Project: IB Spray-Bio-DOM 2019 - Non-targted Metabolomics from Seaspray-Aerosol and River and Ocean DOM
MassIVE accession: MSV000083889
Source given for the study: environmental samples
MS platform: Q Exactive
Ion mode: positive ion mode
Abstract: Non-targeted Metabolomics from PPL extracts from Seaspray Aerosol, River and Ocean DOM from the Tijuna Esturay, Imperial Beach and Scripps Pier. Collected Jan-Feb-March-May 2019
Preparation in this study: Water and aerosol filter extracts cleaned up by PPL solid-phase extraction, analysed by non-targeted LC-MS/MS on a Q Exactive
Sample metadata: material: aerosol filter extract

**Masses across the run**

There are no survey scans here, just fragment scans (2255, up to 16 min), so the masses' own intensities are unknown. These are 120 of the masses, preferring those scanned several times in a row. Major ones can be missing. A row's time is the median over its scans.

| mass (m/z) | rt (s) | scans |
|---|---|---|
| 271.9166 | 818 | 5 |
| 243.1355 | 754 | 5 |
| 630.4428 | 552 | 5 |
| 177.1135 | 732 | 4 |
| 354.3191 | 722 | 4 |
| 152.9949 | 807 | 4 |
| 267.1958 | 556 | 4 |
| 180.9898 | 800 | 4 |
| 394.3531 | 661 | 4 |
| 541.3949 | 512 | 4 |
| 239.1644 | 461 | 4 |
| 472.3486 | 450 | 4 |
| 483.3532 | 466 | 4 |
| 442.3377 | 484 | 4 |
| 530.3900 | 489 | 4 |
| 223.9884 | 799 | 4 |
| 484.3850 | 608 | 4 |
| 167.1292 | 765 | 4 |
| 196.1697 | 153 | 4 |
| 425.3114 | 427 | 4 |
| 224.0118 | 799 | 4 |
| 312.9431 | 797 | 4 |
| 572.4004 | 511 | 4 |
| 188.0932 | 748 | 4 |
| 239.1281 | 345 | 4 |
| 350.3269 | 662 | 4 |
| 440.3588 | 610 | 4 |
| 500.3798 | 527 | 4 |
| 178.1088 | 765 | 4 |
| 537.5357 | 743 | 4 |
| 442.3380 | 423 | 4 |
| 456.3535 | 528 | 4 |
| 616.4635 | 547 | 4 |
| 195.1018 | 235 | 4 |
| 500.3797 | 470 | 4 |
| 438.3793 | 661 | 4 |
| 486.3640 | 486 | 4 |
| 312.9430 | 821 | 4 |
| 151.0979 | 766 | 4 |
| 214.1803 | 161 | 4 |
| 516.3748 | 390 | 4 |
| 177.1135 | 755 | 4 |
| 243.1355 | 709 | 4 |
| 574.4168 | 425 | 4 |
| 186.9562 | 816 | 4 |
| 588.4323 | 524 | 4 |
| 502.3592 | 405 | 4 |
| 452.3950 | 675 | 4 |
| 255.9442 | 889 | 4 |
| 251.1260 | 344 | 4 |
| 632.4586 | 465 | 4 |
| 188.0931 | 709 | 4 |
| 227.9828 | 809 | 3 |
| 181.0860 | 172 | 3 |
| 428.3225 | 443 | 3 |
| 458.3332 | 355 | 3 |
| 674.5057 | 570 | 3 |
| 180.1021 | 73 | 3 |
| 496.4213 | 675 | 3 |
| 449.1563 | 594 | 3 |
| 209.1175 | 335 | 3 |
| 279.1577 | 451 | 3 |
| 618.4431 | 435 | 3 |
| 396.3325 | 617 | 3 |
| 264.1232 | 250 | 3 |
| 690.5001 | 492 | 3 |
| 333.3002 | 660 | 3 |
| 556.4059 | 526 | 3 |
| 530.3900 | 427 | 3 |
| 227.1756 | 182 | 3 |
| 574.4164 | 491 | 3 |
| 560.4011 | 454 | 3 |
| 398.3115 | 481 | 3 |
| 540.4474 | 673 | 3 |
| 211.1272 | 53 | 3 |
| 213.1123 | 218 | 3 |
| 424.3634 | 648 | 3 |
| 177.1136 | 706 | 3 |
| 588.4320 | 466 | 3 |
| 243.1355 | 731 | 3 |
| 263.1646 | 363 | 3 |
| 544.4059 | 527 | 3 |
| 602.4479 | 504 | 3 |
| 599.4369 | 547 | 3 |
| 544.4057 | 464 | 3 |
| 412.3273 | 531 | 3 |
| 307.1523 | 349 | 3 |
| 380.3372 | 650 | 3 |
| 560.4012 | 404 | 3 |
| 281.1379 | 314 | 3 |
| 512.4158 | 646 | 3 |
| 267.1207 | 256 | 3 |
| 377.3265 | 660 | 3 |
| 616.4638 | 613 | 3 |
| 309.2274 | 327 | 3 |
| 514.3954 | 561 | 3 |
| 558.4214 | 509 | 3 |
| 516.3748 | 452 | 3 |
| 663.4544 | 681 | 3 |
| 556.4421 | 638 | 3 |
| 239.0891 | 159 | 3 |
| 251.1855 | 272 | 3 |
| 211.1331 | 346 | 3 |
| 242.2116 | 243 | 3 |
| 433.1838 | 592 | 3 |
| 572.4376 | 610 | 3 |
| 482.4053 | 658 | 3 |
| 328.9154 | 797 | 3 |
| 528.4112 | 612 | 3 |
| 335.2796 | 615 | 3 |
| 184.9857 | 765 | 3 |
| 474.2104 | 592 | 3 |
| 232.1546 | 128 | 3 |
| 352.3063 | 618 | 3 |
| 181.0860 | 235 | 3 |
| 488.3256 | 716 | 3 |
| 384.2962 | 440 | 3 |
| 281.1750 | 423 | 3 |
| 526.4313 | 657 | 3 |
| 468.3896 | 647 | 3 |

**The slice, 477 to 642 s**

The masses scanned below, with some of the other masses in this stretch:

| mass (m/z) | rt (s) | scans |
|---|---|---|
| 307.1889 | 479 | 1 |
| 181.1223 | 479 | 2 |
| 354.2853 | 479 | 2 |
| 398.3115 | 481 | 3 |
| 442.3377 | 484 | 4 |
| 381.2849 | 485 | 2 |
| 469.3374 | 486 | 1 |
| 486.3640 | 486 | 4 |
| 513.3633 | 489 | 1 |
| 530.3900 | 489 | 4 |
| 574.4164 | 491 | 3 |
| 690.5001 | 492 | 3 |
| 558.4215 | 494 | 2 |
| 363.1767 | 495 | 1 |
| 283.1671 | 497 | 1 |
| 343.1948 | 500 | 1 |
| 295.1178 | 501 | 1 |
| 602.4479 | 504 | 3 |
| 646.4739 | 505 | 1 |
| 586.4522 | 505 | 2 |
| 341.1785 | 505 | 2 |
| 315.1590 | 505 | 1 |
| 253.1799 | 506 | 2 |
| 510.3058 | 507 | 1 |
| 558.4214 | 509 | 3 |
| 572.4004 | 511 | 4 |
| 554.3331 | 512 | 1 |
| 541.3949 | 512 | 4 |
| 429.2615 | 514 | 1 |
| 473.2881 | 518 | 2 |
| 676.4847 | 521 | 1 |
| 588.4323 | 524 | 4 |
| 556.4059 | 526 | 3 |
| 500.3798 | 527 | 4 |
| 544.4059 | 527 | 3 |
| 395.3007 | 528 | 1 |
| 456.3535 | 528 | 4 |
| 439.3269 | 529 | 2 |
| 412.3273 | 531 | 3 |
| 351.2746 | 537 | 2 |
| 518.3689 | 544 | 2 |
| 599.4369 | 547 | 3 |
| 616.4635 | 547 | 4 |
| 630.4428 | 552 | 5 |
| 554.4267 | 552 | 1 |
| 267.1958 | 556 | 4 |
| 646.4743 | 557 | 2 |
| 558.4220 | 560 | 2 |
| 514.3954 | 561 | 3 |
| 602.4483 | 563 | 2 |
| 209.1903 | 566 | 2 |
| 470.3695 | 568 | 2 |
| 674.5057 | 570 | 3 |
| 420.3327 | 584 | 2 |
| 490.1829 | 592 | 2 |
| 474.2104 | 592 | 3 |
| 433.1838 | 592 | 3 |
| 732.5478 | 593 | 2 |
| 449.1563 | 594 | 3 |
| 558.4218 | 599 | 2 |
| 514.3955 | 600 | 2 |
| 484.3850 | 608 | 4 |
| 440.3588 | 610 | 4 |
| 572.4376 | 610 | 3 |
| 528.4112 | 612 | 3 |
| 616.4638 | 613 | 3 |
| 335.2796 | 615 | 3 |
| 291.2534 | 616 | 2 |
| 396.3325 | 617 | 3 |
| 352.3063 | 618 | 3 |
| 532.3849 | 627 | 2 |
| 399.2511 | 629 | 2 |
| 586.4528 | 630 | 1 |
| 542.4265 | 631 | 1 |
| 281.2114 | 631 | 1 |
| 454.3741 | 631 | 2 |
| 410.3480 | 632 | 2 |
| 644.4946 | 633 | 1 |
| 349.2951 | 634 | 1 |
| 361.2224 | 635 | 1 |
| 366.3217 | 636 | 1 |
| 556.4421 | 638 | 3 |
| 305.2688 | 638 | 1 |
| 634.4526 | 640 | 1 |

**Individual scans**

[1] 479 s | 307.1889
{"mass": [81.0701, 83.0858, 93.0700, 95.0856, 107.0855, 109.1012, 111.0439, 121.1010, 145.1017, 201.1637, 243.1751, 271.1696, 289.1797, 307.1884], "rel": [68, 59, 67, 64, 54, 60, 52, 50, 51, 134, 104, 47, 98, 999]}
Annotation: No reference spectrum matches. No formula scored well. Fragments with one fitting formula: 121.1010 C9H13+, 111.0439 C6H7O2+, 109.1012 C8H13+, 107.0855 C8H11+, 95.0856 C7H11+, 93.0700 C7H9+, 83.0858 C6H11+, 81.0701 C6H9+.

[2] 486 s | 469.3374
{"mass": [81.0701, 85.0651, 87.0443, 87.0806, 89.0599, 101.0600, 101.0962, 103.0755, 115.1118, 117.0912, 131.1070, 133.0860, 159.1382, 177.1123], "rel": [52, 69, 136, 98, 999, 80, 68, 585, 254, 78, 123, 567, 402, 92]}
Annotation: Composition C23H49O9+; not identified further. Confidence 0.99.
Assigned peaks:
81.0701 = C6H9+
85.0651 = C5H9O+
87.0443 = C4H7O2+
87.0806 = C5H11O+
89.0599 = C4H9O2+
101.0600 = C5H9O2+
101.0962 = C6H13O+
103.0755 = C5H11O2+
115.1118 = C7H15O+
117.0912 = C6H13O2+
131.1070 = C7H15O2+
133.0860 = C6H13O3+
159.1382 = C9H19O2+
177.1123 = C8H17O4+

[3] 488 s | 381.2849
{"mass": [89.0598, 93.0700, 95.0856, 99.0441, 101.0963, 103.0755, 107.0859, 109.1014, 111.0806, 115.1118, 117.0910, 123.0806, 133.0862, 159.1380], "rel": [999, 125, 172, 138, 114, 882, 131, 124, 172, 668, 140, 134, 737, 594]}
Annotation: Ion C19H41O7+, likely [M+H]+ of C19H40O7; structure open. Confidence 0.95.
Assigned peaks:
89.0598 = C4H9O2+
93.0700 = C7H9+
95.0856 = C7H11+
99.0441 = C5H7O2+
101.0963 = C6H13O+
103.0755 = C5H11O2+
107.0859 = C8H11+
109.1014 = C8H13+
111.0806 = C7H11O+
115.1118 = C7H15O+
117.0910 = C6H13O2+
123.0806 = C8H11O+
133.0862 = C6H13O3+
159.1380 = C9H19O2+

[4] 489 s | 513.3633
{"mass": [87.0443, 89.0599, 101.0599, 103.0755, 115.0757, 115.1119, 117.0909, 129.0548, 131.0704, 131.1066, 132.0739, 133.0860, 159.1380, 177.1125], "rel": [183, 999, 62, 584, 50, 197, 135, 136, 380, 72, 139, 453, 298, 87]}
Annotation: Composition C25H53O10+; not identified further. Confidence 0.97. Likely class: Organooxygen compounds.
Assigned peaks:
87.0443 = C4H7O2+
89.0599 = C4H9O2+
101.0599 = C5H9O2+
103.0755 = C5H11O2+
115.0757 = C6H11O2+
115.1119 = C7H15O+
117.0909 = C6H13O2+
129.0548 = C6H9O3+
131.0704 = C6H11O3+
131.1066 = C7H15O2+
133.0860 = C6H13O3+
159.1380 = C9H19O2+
177.1125 = C8H17O4+

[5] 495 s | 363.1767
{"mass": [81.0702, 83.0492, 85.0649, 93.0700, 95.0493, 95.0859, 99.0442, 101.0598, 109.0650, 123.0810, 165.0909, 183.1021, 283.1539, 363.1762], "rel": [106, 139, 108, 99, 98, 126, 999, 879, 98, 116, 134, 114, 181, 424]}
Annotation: Best formula C15H26N2O8 as [M+H]+; not identified further.
Assigned peaks:
81.0702 = C6H9+
83.0492 = C5H7O+
85.0649 = C5H9O+
93.0700 = C7H9+
95.0493 = C6H7O+
95.0859 = C7H11+
99.0442 = C5H7O2+
101.0598 = C5H9O2+
109.0650 = C7H9O+
123.0810 = C8H11O+
165.0909 = C10H13O2+
183.1021 = C10H15O3+
363.1762 = precursor

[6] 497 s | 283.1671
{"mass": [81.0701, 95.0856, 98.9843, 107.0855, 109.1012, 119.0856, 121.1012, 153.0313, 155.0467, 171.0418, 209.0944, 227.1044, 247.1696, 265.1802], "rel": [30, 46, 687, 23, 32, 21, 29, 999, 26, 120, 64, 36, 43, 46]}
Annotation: Ion C12H28O5P+, likely [M+H]+ of C12H27O5P; structure open. Confidence 0.93.
Assigned peaks:
95.0856 = C7H11+
98.9843 = H4O4P+
153.0313 = C4H10O4P+
171.0418 = C4H12O5P+
209.0944 = C8H18O4P+ (loss of C4H10O)
Structure candidates for C12H27O5P [M+H]+, most likely first:
dibutyl 3-hydroxybutyl phosphate, CCCCOP(=O)(OCCCC)OCCC(C)O, p=7%
CCCCOP(=O)(OCCCC)OCC(O)CC (in silico), p=4%
something else, p=89%

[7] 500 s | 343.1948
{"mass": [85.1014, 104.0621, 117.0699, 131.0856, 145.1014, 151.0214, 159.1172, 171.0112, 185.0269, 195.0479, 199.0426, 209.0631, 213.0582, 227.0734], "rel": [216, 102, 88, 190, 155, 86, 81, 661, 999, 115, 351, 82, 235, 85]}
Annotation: Ion C18H31O4S+, likely [M+H]+ of C18H30O4S; structure open. Confidence 0.98.
Assigned peaks:
85.1014 = C6H13+
104.0621 = C8H8+•
117.0699 = C9H9+
131.0856 = C10H11+
145.1014 = C11H13+
151.0214 = C8H7OS+
159.1172 = C12H15+
171.0112 = C7H7O3S+
185.0269 = C8H9O3S+
199.0426 = C9H11O3S+
213.0582 = C10H13O3S+
227.0734 = C11H15O3S+
Structure candidates for C18H30O4S [M+H]+, most likely first:
O=S(=O)(O)c1ccc(CCCCCCCCCCCCO)cc1 (in silico), p=13%
something else, p=87%

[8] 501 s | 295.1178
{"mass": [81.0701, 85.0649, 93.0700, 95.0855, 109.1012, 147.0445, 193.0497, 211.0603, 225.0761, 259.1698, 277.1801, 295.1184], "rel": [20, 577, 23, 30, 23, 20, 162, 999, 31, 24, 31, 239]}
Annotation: Ion C15H19O6+, likely [M+H]+ of C15H18O6; structure open. Confidence 0.90.
Assigned peaks:
85.0649 = C5H9O+
193.0497 = C10H9O4+
211.0603 = C10H11O5+ (loss of C5H8O)
295.1184 = precursor

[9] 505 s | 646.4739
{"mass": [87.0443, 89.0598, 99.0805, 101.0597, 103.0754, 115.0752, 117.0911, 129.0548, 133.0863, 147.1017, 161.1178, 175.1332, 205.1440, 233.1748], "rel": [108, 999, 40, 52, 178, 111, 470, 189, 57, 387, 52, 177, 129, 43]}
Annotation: Ion C31H68NO12+, likely [M+NH4]+ of C31H64O12; structure open. Confidence 0.92.
Assigned peaks:
87.0443 = C4H7O2+
89.0598 = C4H9O2+
101.0597 = C5H9O2+
103.0754 = C5H11O2+
115.0752 = C6H11O2+
117.0911 = C6H13O2+
129.0548 = C6H9O3+
133.0863 = C6H13O3+
147.1017 = C7H15O3+
161.1178 = C8H17O3+
175.1332 = C9H19O3+
205.1440 = C10H21O4+
233.1748 = C12H25O4+
Structure candidates for C31H64O12 [M+NH4]+, most likely first:
CC(CO)OCC(C)OCC(C)OCC(C)OCC(C)OCC(C)OCC(C)OCC(C)OCC(C)OCCOCCO (in silico), p=13%
COCC(O)COC(C)COC(C)COC(C)COC(C)COC(C)COC(C)COC(C)COC(C)COC(C)CO, p=6%
CC(O)COC(C)COC(C)COC(C)COC(C)COC(C)COC(C)COC(C)COC(C)COCCOCCO (in silico), p=3%
something else, p=78%

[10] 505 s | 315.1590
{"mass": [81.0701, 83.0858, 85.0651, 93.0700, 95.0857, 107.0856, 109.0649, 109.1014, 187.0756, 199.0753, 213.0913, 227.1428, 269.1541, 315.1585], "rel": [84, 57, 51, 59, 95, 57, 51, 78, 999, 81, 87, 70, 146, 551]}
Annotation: Composition C19H23O4+; not identified further. Confidence 1.00.
Assigned peaks:
81.0701 = C6H9+
83.0858 = C6H11+
85.0651 = C5H9O+
93.0700 = C7H9+
95.0857 = C7H11+
107.0856 = C8H11+
109.0649 = C7H9O+
109.1014 = C8H13+
187.0756 = C12H11O2+
199.0753 = C13H11O2+
213.0913 = C14H13O2+
227.1428 = C16H19O+ (loss of C3H4O3)
269.1541 = C18H21O2+ (loss of CH2O2)
315.1585 = precursor

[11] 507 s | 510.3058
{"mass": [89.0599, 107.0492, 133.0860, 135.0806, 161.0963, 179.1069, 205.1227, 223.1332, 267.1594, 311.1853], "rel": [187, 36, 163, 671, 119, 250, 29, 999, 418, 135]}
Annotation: Ion C27H44NO8+, likely [M+NH4]+ of C27H40O8; structure open. Confidence 0.98. Likely class: Benzene and substituted derivatives.
Assigned peaks:
135.0806 = C9H11O+
161.0963 = C11H13O+
179.1069 = C11H15O2+
223.1332 = C13H19O3+
267.1594 = C15H23O4+
311.1853 = C17H27O5+
Structure candidates for C27H40O8 [M+NH4]+, most likely first:
CC(C)(c1ccc(OCCOCCOCCO)cc1)c1ccc(OCCOCCOCCO)cc1, p=25%
CC(C)(c1ccc(OCCOCCO)cc1)c1ccc(OCCOCCOCCOCCO)cc1 (in silico), p=8%
CCC(c1ccc(OCCOCCOCCO)cc1)c1ccc(OCCOCCOCCO)cc1, p=4%
something else, p=63%

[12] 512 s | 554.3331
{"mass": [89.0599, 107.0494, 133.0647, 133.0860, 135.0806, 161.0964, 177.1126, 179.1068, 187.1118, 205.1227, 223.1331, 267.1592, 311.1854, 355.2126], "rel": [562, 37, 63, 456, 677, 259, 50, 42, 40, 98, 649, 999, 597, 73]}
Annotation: Composition C29H48NO9+; not identified further. Confidence 0.98. Likely class: Benzene and substituted derivatives.
Assigned peaks:
89.0599 = C4H9O2+
133.0647 = C9H9O+
133.0860 = C6H13O3+
135.0806 = C9H11O+
161.0964 = C11H13O+
177.1126 = C8H17O4+
179.1068 = C11H15O2+
187.1118 = C13H15O+
205.1227 = C13H17O2+
223.1331 = C13H19O3+
267.1592 = C15H23O4+
311.1854 = C17H27O5+
355.2126 = C19H31O6+

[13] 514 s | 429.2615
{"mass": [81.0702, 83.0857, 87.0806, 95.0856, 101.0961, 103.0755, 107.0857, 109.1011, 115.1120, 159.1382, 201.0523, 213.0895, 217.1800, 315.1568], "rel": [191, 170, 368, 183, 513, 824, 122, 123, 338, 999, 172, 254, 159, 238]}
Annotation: Best ion formula, uncertain: C24H38NaO5+. Confidence 0.54.
Assigned peaks:
81.0702 = C6H9+
83.0857 = C6H11+
87.0806 = C5H11O+
95.0856 = C7H11+
101.0961 = C6H13O+
103.0755 = C5H11O2+
107.0857 = C8H11+
109.1011 = C8H13+
115.1120 = C7H15O+
159.1382 = C9H19O2+
201.0523 = C10H10NaO3+
213.0895 = C12H14NaO2+
217.1800 = C12H25O3+
315.1568 = C17H24NaO4+

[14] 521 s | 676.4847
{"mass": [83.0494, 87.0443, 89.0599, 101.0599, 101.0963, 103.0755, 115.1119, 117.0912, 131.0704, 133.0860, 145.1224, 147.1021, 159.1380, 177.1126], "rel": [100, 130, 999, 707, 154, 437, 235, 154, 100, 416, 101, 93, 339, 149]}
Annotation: Ion C32H70NO13+, likely [M+NH4]+ of C32H66O13; structure open. Confidence 0.96.
Assigned peaks:
83.0494 = C5H7O+
87.0443 = C4H7O2+
89.0599 = C4H9O2+
101.0599 = C5H9O2+
101.0963 = C6H13O+
103.0755 = C5H11O2+
115.1119 = C7H15O+
117.0912 = C6H13O2+
131.0704 = C6H11O3+
133.0860 = C6H13O3+
145.1224 = C8H17O2+
147.1021 = C7H15O3+
159.1380 = C9H19O2+
177.1126 = C8H17O4+

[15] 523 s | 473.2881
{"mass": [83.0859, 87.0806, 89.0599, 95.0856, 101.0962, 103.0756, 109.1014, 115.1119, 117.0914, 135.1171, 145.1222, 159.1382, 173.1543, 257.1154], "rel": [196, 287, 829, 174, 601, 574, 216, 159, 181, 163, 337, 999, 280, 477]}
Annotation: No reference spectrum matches. Ranked ion formulas (unconfirmed): C26H42NaO6+, score 0.15. Fragments with one fitting formula: 173.1543 C10H21O2+, 159.1382 C9H19O2+, 145.1222 C8H17O2+, 135.1171 C10H15+, 117.0914 C6H13O2+, 115.1119 C7H15O+, 109.1014 C8H13+, 103.0756 C5H11O2+, 101.0962 C6H13O+, 95.0856 C7H11+, 89.0599 C4H9O2+, 87.0806 C5H11O+, 83.0859 C6H11+. Commonly read as 89.0599 (polyethylene glycol unit), though other structures fit.

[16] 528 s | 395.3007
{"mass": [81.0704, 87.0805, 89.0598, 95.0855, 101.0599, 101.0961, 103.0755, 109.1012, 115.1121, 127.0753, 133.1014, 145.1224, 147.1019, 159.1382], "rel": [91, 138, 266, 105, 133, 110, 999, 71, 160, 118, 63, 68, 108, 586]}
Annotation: Ion C20H43O7+, likely [M+H]+ of C20H42O7; structure open. Confidence 0.92.
Assigned peaks:
81.0704 = C6H9+
87.0805 = C5H11O+
89.0598 = C4H9O2+
95.0855 = C7H11+
101.0599 = C5H9O2+
101.0961 = C6H13O+
103.0755 = C5H11O2+
109.1012 = C8H13+
115.1121 = C7H15O+
127.0753 = C7H11O2+
133.1014 = C10H13+
145.1224 = C8H17O2+
147.1019 = C7H15O3+
159.1382 = C9H19O2+

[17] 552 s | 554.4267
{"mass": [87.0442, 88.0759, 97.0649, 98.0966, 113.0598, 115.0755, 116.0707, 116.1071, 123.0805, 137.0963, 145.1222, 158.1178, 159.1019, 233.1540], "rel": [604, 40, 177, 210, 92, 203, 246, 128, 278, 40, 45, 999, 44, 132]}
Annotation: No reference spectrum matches. Ranked ion formulas (unconfirmed): C28H60NO9+, score 0.78. Under C28H60NO9+: peaks explained: 233.1540 C15H21O2+, 159.1019 C8H15O3+, 158.1178 C8H16NO2+, 145.1222 C8H17O2+, 123.0805 C8H11O+, 115.0755 C6H11O2+, 113.0598 C6H9O2+, 97.0649 C6H9O+, 87.0442 C4H7O2+.

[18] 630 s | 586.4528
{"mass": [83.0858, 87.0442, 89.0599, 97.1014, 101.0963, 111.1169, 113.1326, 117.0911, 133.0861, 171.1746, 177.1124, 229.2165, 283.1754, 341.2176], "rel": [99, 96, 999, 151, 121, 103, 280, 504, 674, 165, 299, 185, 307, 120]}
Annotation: Ion C29H64NO10+, likely [M+NH4]+ of C29H60O10; structure open. Confidence 0.99. Likely class: Organooxygen compounds.
Assigned peaks:
83.0858 = C6H11+
87.0442 = C4H7O2+
89.0599 = C4H9O2+
97.1014 = C7H13+
101.0963 = C6H13O+
111.1169 = C8H15+
113.1326 = C8H17+
117.0911 = C6H13O2+
133.0861 = C6H13O3+
171.1746 = C11H23O+
177.1124 = C8H17O4+
229.2165 = C14H29O2+
283.1754 = C12H27O7+
341.2176 = C15H33O8+
Structure candidates for C29H60O10 [M+NH4]+, most likely first:
CCCCCCCCOCC(C)OCC(C)OCC(C)OCCOCCOCCOCCOCCOCCO (in silico), p=21%
something else, p=79%

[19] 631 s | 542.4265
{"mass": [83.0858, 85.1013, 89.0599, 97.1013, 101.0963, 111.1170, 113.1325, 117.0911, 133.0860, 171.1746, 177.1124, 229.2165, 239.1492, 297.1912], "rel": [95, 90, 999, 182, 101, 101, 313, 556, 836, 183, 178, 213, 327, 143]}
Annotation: Ion C27H60NO9+, likely [M+NH4]+ of C27H56O9; structure open. Confidence 0.99. Likely class: Organooxygen compounds.
Assigned peaks:
83.0858 = C6H11+
85.1013 = C6H13+
89.0599 = C4H9O2+
97.1013 = C7H13+
101.0963 = C6H13O+
111.1170 = C8H15+
113.1325 = C8H17+
117.0911 = C6H13O2+
133.0860 = C6H13O3+
171.1746 = C11H23O+
177.1124 = C8H17O4+
229.2165 = C14H29O2+
239.1492 = C10H23O6+
297.1912 = C13H29O7+
Structure candidates for C27H56O9 [M+NH4]+, most likely first:
CCCCCCCCOCC(C)OCC(C)OCC(C)OCCOCCOCCOCCOCCO (in silico), p=14%
something else, p=86%

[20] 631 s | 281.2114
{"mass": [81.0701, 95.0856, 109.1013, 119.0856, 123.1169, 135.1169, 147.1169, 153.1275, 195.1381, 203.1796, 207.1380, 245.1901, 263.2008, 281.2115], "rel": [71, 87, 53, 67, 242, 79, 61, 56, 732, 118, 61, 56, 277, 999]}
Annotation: Ion C17H29O3+, likely [M+H]+ of C17H28O3; structure open. Confidence 0.93.
Assigned peaks:
81.0701 = C6H9+
95.0856 = C7H11+
109.1013 = C8H13+
119.0856 = C9H11+
123.1169 = C9H15+
135.1169 = C10H15+
147.1169 = C11H15+
153.1275 = C10H17O+
195.1381 = C12H19O2+ (loss of C5H10O)
203.1796 = C15H23+ (loss of C2H6O3)
207.1380 = C13H19O2+ (loss of C4H10O)
245.1901 = C17H25O+ (loss of 2 H2O)
263.2008 = C17H27O2+ (loss of H2O)
281.2115 = precursor

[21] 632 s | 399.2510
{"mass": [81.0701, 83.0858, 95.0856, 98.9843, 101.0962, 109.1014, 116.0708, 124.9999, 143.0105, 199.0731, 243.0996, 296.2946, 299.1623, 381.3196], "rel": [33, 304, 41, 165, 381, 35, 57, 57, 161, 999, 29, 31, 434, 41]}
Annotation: Tentative: Tri(butoxyethyl)phosphate (C18H39O7P, [M+H]+), CCCCOCCOP(=O)(OCCOCCCC)OCCOCCCC, or a close isomer. (Organic phosphoric acids and derivatives).
Assigned peaks:
83.0858 = C6H11+
98.9843 = H4O4P+
101.0962 = C6H13O+
124.9999 = C2H6O4P+
143.0105 = C2H8O5P+
199.0731 = C6H16O5P+
243.0996 = C8H20O6P+
299.1623 = C12H28O6P+

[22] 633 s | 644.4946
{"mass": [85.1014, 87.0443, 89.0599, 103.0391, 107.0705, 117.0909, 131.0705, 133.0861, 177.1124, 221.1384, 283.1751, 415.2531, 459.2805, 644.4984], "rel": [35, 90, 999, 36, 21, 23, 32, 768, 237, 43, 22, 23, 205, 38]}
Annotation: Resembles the [M+NH4]+ spectrum of Polidocanol (CCCCCCCCCCCCOCCOCCOCCOCCOCCOCCOCCOCCOCCO, m/z 600.4681); the precursor differs by +C2H4O. Ion C32H70NO11+, neutral C32H66O11. The scaffold is a hypothesis.
Assigned peaks:
85.1014 = C6H13+
87.0443 = C4H7O2+
89.0599 = C4H9O2+
107.0705 = C4H11O3+
117.0909 = C6H13O2+
131.0705 = C6H11O3+
133.0861 = C6H13O3+
177.1124 = C8H17O4+
221.1384 = C10H21O5+
283.1751 = C12H27O7+
415.2531 = C18H39O10+
459.2805 = C20H43O11+
644.4984 = precursor

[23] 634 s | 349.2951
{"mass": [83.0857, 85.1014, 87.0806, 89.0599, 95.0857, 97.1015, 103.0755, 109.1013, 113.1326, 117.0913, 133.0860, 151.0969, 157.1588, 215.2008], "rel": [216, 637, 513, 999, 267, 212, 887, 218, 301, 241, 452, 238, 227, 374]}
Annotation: Ion C19H41O5+, likely [M+H]+ of C19H40O5; structure open. Confidence 0.96. Likely class: Organooxygen compounds.
Assigned peaks:
83.0857 = C6H11+
85.1014 = C6H13+
87.0806 = C5H11O+
95.0857 = C7H11+
97.1015 = C7H13+
103.0755 = C5H11O2+
109.1013 = C8H13+
113.1326 = C8H17+
117.0913 = C6H13O2+
151.0969 = C6H15O4+
157.1588 = C10H21O+
215.2008 = C13H27O2+

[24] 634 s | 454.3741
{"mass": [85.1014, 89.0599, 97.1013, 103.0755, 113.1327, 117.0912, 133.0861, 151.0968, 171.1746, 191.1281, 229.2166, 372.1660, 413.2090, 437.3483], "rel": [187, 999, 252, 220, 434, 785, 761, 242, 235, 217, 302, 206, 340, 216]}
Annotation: Ion C23H52NO7+, likely [M+NH4]+ of C23H48O7; structure open. Confidence 0.99. Likely class: Organooxygen compounds.
Assigned peaks:
85.1014 = C6H13+
89.0599 = C4H9O2+
97.1013 = C7H13+
103.0755 = C5H11O2+
113.1327 = C8H17+
117.0912 = C6H13O2+
133.0861 = C6H13O3+
151.0968 = C6H15O4+
171.1746 = C11H23O+
191.1281 = C9H19O4+
229.2166 = C14H29O2+
437.3483 = C23H49O7+ (loss of NH3)
Structure candidates for C23H48O7 [M+NH4]+, most likely first:
CCCCCCCCOCC(C)OCC(C)OCC(C)OCCOCCOCCO (in silico), p=19%
something else, p=81%

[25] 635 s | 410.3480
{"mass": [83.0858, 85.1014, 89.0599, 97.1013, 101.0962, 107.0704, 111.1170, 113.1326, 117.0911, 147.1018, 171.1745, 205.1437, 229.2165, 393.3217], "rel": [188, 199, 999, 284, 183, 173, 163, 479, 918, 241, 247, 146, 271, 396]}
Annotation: Ion C21H48NO6+, likely [M+NH4]+ of C21H44O6; structure open. Confidence 0.99. Likely class: Organooxygen compounds.
Assigned peaks:
83.0858 = C6H11+
85.1014 = C6H13+
97.1013 = C7H13+
101.0962 = C6H13O+
107.0704 = C4H11O3+
111.1170 = C8H15+
113.1326 = C8H17+
117.0911 = C6H13O2+
147.1018 = C7H15O3+
171.1745 = C11H23O+
205.1437 = C10H21O4+
393.3217 = C21H45O6+ (loss of NH3)
Structure candidates for C21H44O6 [M+NH4]+, most likely first:
CCCCCCCCOCC(C)OCC(C)OCC(C)OCCOCCO (in silico), p=10%
something else, p=90%

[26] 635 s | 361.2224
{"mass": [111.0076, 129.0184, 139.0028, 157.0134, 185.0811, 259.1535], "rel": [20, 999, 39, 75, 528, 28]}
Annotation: C18H32O7, seen as [M+H]+. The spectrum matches Tributyl citrate, CCCCOC(=O)CC(O)(CC(=O)OCCCC)C(=O)OCCCC (MSI level 2). Isomers are not excluded. Compound class: Organic acids and derivatives > Carboxylic acids and derivatives.
Assigned peaks:
111.0076 = C5H3O3+
129.0184 = C5H5O4+
157.0134 = C6H5O5+
185.0811 = C9H13O4+

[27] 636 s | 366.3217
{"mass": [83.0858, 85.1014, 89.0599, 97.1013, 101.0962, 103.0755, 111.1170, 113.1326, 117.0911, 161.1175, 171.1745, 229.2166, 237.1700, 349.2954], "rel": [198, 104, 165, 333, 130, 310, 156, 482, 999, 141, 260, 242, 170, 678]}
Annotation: Appears at about the same time as scan 23, and together they fit one molecule, C19H40O5, as [M+H]+ there and [M+NH4]+ here. The ion is then C19H44NO5+.
Assigned peaks:
83.0858 = C6H11+
85.1014 = C6H13+
97.1013 = C7H13+
101.0962 = C6H13O+
103.0755 = C5H11O2+
111.1170 = C8H15+
113.1326 = C8H17+
117.0911 = C6H13O2+
161.1175 = C8H17O3+
171.1745 = C11H23O+
237.1700 = C11H25O5+
349.2954 = C19H41O5+ (loss of NH3)

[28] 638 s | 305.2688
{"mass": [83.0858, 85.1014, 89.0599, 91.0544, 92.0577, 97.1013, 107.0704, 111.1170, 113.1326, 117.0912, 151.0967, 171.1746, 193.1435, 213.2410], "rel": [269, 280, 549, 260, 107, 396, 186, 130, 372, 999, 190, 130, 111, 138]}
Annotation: Ion C17H37O4+, likely [M+H]+ of C17H36O4; structure open. Confidence 0.96. Likely class: Organooxygen compounds.
Assigned peaks:
83.0858 = C6H11+
85.1014 = C6H13+
91.0544 = C7H7+
97.1013 = C7H13+
107.0704 = C4H11O3+
111.1170 = C8H15+
113.1326 = C8H17+
117.0912 = C6H13O2+
151.0967 = C6H15O4+
171.1746 = C11H23O+
193.1435 = C9H21O4+

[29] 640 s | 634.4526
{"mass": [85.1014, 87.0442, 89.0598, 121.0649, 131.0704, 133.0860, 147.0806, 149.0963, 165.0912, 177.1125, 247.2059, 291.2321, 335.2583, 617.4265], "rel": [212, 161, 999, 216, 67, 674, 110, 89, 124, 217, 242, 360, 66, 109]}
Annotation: Neutral formula C33H60O10 ([M+NH4]+); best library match Nonoxynol-9, SMILES C(CCCCC)CCCc1ccc(OCCOCCOCCOCCOCCOCCOCCOCCOCCO)cc1. No standard was run, so an isomer is possible. Compound class: Benzenoids / Phenol ethers.
Assigned peaks:
85.1014 = C6H13+ (piece *CCCCCC)
87.0442 = C4H7O2+
89.0598 = C4H9O2+ (piece *CCOCCO)
121.0649 = C8H9O+
131.0704 = C6H11O3+
133.0860 = C6H13O3+ (piece *CCOCCOCCO)
147.0806 = C10H11O+
149.0963 = C10H13O+
165.0912 = C10H13O2+
177.1125 = C8H17O4+ (piece *CCOCCOCCOCCO)
247.2059 = C17H27O+ (piece *CCOc1ccc(CCCCCCCCC)cc1)
291.2321 = C19H31O2+ (piece *CCOCCOc1ccc(CCCCCCCCC)cc1)
335.2583 = C21H35O3+ (piece *CCOCCOCCOc1ccc(CCCCCCCCC)cc1)
617.4265 = C33H61O10+ (loss of NH3)

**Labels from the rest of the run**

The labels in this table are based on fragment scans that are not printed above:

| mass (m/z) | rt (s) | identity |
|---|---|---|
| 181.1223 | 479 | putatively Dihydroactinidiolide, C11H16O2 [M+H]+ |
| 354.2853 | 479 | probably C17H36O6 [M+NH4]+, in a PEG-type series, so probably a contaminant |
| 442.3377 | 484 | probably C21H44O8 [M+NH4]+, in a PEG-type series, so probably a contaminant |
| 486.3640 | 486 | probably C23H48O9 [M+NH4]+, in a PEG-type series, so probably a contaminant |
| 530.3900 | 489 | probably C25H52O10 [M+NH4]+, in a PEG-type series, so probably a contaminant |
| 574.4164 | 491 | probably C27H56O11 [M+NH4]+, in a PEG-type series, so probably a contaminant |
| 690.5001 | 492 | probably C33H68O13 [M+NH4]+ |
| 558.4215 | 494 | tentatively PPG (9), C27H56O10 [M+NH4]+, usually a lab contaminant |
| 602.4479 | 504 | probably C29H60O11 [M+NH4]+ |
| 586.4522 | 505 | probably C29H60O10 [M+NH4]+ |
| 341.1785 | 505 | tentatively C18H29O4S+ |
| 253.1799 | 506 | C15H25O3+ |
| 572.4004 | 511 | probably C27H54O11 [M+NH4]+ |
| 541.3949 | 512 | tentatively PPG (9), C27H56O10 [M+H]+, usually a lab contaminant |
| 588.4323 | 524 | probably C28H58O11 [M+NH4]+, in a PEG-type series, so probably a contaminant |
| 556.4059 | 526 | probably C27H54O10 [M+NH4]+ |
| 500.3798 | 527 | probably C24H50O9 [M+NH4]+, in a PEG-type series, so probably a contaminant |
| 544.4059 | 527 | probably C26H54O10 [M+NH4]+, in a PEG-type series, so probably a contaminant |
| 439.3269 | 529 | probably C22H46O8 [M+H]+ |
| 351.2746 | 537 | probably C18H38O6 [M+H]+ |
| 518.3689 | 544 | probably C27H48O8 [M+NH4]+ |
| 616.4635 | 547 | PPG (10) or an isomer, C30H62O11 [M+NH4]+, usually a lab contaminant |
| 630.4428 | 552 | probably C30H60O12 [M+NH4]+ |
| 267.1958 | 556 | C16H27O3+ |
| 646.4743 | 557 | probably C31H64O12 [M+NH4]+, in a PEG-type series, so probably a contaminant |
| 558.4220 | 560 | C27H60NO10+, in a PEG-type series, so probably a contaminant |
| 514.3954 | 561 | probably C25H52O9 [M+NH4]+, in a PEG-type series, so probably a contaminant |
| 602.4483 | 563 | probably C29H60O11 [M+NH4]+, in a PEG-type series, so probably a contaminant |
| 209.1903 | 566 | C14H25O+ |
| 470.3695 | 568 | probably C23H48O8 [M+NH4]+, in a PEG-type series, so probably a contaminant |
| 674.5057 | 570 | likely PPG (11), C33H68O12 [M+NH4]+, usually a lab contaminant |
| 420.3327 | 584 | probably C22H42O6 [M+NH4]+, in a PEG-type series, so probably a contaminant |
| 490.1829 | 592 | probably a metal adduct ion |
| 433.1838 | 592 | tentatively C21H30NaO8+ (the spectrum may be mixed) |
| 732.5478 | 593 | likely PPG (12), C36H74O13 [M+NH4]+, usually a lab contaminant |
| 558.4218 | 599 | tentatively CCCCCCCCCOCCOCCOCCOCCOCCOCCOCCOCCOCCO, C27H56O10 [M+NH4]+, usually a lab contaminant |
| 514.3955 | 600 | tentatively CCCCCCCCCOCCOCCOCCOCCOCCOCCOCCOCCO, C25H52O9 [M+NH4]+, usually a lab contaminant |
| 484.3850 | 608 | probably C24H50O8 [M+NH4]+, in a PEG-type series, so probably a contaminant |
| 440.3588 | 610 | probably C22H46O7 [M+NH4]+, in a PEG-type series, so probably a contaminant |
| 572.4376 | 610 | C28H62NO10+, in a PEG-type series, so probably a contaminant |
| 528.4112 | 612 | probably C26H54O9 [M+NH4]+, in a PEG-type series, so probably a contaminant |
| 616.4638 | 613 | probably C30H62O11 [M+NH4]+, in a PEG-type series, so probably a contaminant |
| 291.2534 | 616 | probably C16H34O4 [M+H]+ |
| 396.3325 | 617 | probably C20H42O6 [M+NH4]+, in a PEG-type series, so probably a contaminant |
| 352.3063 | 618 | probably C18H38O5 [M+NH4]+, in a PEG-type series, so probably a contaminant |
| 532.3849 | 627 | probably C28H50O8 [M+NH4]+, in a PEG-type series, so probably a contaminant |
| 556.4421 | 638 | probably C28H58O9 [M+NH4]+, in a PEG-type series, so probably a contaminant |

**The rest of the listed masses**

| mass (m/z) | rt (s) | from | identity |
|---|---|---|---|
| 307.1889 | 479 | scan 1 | no label |
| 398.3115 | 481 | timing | probably [M+NH4]+ of the molecule that gives 381.2849 (C19H40O7), in a PEG-type series, so probably a contaminant |
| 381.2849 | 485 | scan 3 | probably C19H40O7 [M+H]+, in a PEG-type series, so probably a contaminant |
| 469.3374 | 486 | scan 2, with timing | probably [M+H]+ of the molecule that gives 486.3640 (C23H48O9), in a PEG-type series, so probably a contaminant |
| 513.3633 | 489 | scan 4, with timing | probably [M+H]+ of the molecule that gives 530.3900 (C25H52O10), in a PEG-type series, so probably a contaminant |
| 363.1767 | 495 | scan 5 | probably C15H26N2O8 [M+H]+ |
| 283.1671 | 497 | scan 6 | probably C12H27O5P [M+H]+ |
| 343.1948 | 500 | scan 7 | probably C18H30O4S [M+H]+ |
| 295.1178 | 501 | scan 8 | probably C15H18O6 [M+H]+ |
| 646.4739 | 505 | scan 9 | probably C31H64O12 [M+NH4]+ |
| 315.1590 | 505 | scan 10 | C19H23O4+ |
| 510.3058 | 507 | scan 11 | probably C27H40O8 [M+NH4]+ |
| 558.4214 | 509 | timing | probably [M+NH4]+ of the molecule that gives 541.3949 (tentatively PPG (9)), usually a lab contaminant |
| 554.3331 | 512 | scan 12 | C29H48NO9+ |
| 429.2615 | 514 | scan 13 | tentatively C24H38NaO5+ |
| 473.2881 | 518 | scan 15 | no label |
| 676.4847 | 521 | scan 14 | probably C32H66O13 [M+NH4]+, in a PEG-type series, so probably a contaminant |
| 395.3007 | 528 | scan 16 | probably C20H42O7 [M+H]+ |
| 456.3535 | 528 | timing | probably [M+NH4]+ of the molecule that gives 439.3269 (C22H46O8) |
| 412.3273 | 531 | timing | probably [M+NH4]+ of the molecule that gives 395.3007 (C20H42O7) |
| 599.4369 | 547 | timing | probably [M+H]+ of the molecule that gives 616.4635 (PPG (10) or an isomer), usually a lab contaminant |
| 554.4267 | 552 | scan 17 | no label |
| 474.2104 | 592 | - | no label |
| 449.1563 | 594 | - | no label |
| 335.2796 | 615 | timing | probably [M+H]+ of the molecule that gives 352.3063 (C18H38O5), in a PEG-type series, so probably a contaminant |
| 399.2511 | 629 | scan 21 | tentatively Tri(butoxyethyl)phosphate or an isomer, C18H39O7P [M+H]+, usually a lab contaminant |
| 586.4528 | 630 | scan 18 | probably C29H60O10 [M+NH4]+, in a PEG-type series, so probably a contaminant |
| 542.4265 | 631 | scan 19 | probably C27H56O9 [M+NH4]+, in a PEG-type series, so probably a contaminant |
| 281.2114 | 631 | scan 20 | probably C17H28O3 [M+H]+ |
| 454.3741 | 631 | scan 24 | probably C23H48O7 [M+NH4]+, in a PEG-type series, so probably a contaminant |
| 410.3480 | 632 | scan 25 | probably C21H44O6 [M+NH4]+, in a PEG-type series, so probably a contaminant |
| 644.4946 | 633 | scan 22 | probably C32H66O11 [M+NH4]+, in a PEG-type series, so probably a contaminant |
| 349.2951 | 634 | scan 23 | probably C19H40O5 [M+H]+ |
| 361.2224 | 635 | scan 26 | putatively Tributyl citrate, C18H32O7 [M+H]+, usually a lab contaminant |
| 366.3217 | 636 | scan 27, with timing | probably [M+NH4]+ of the molecule that gives 349.2951 (C19H40O5) |
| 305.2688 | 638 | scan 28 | probably C17H36O4 [M+H]+ |
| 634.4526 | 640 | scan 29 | putatively Nonoxynol-9, C33H60O10 [M+NH4]+, usually a lab contaminant |

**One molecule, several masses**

- At 485 s, 2 masses probably come from one molecule, C19H40O7, in a PEG-type series, so probably a contaminant: 381.2849 [M+H]+ and 398.3115 [M+NH4]+.
- At 486 s, 2 masses probably come from one molecule, C23H48O9, in a PEG-type series, so probably a contaminant: 486.3640 [M+NH4]+ and 469.3374 [M+H]+.
- At 489 s, 2 masses probably come from one molecule, C25H52O10, in a PEG-type series, so probably a contaminant: 530.3900 [M+NH4]+ and 513.3633 [M+H]+.
- At 512 s, 2 masses probably come from one molecule, tentatively PPG (9) (C27H56O10), usually a lab contaminant: 541.3949 [M+H]+ and 558.4214 [M+NH4]+.
- At 528 s, 2 masses probably come from one molecule, C20H42O7: 395.3007 [M+H]+ and 412.3273 [M+NH4]+.
- At 529 s, 2 masses probably come from one molecule, C22H46O8: 439.3269 [M+H]+ and 456.3535 [M+NH4]+.
- At 547 s, 2 masses probably come from one molecule, PPG (10) or an isomer (C30H62O11), usually a lab contaminant: 616.4635 [M+NH4]+ and 599.4369 [M+H]+.
- At 618 s, 2 masses probably come from one molecule, C18H38O5, in a PEG-type series, so probably a contaminant: 352.3063 [M+NH4]+ and 335.2796 [M+H]+.
- At 634 s, 2 masses probably come from one molecule, C19H40O5: 349.2951 [M+H]+ and 366.3217 [M+NH4]+.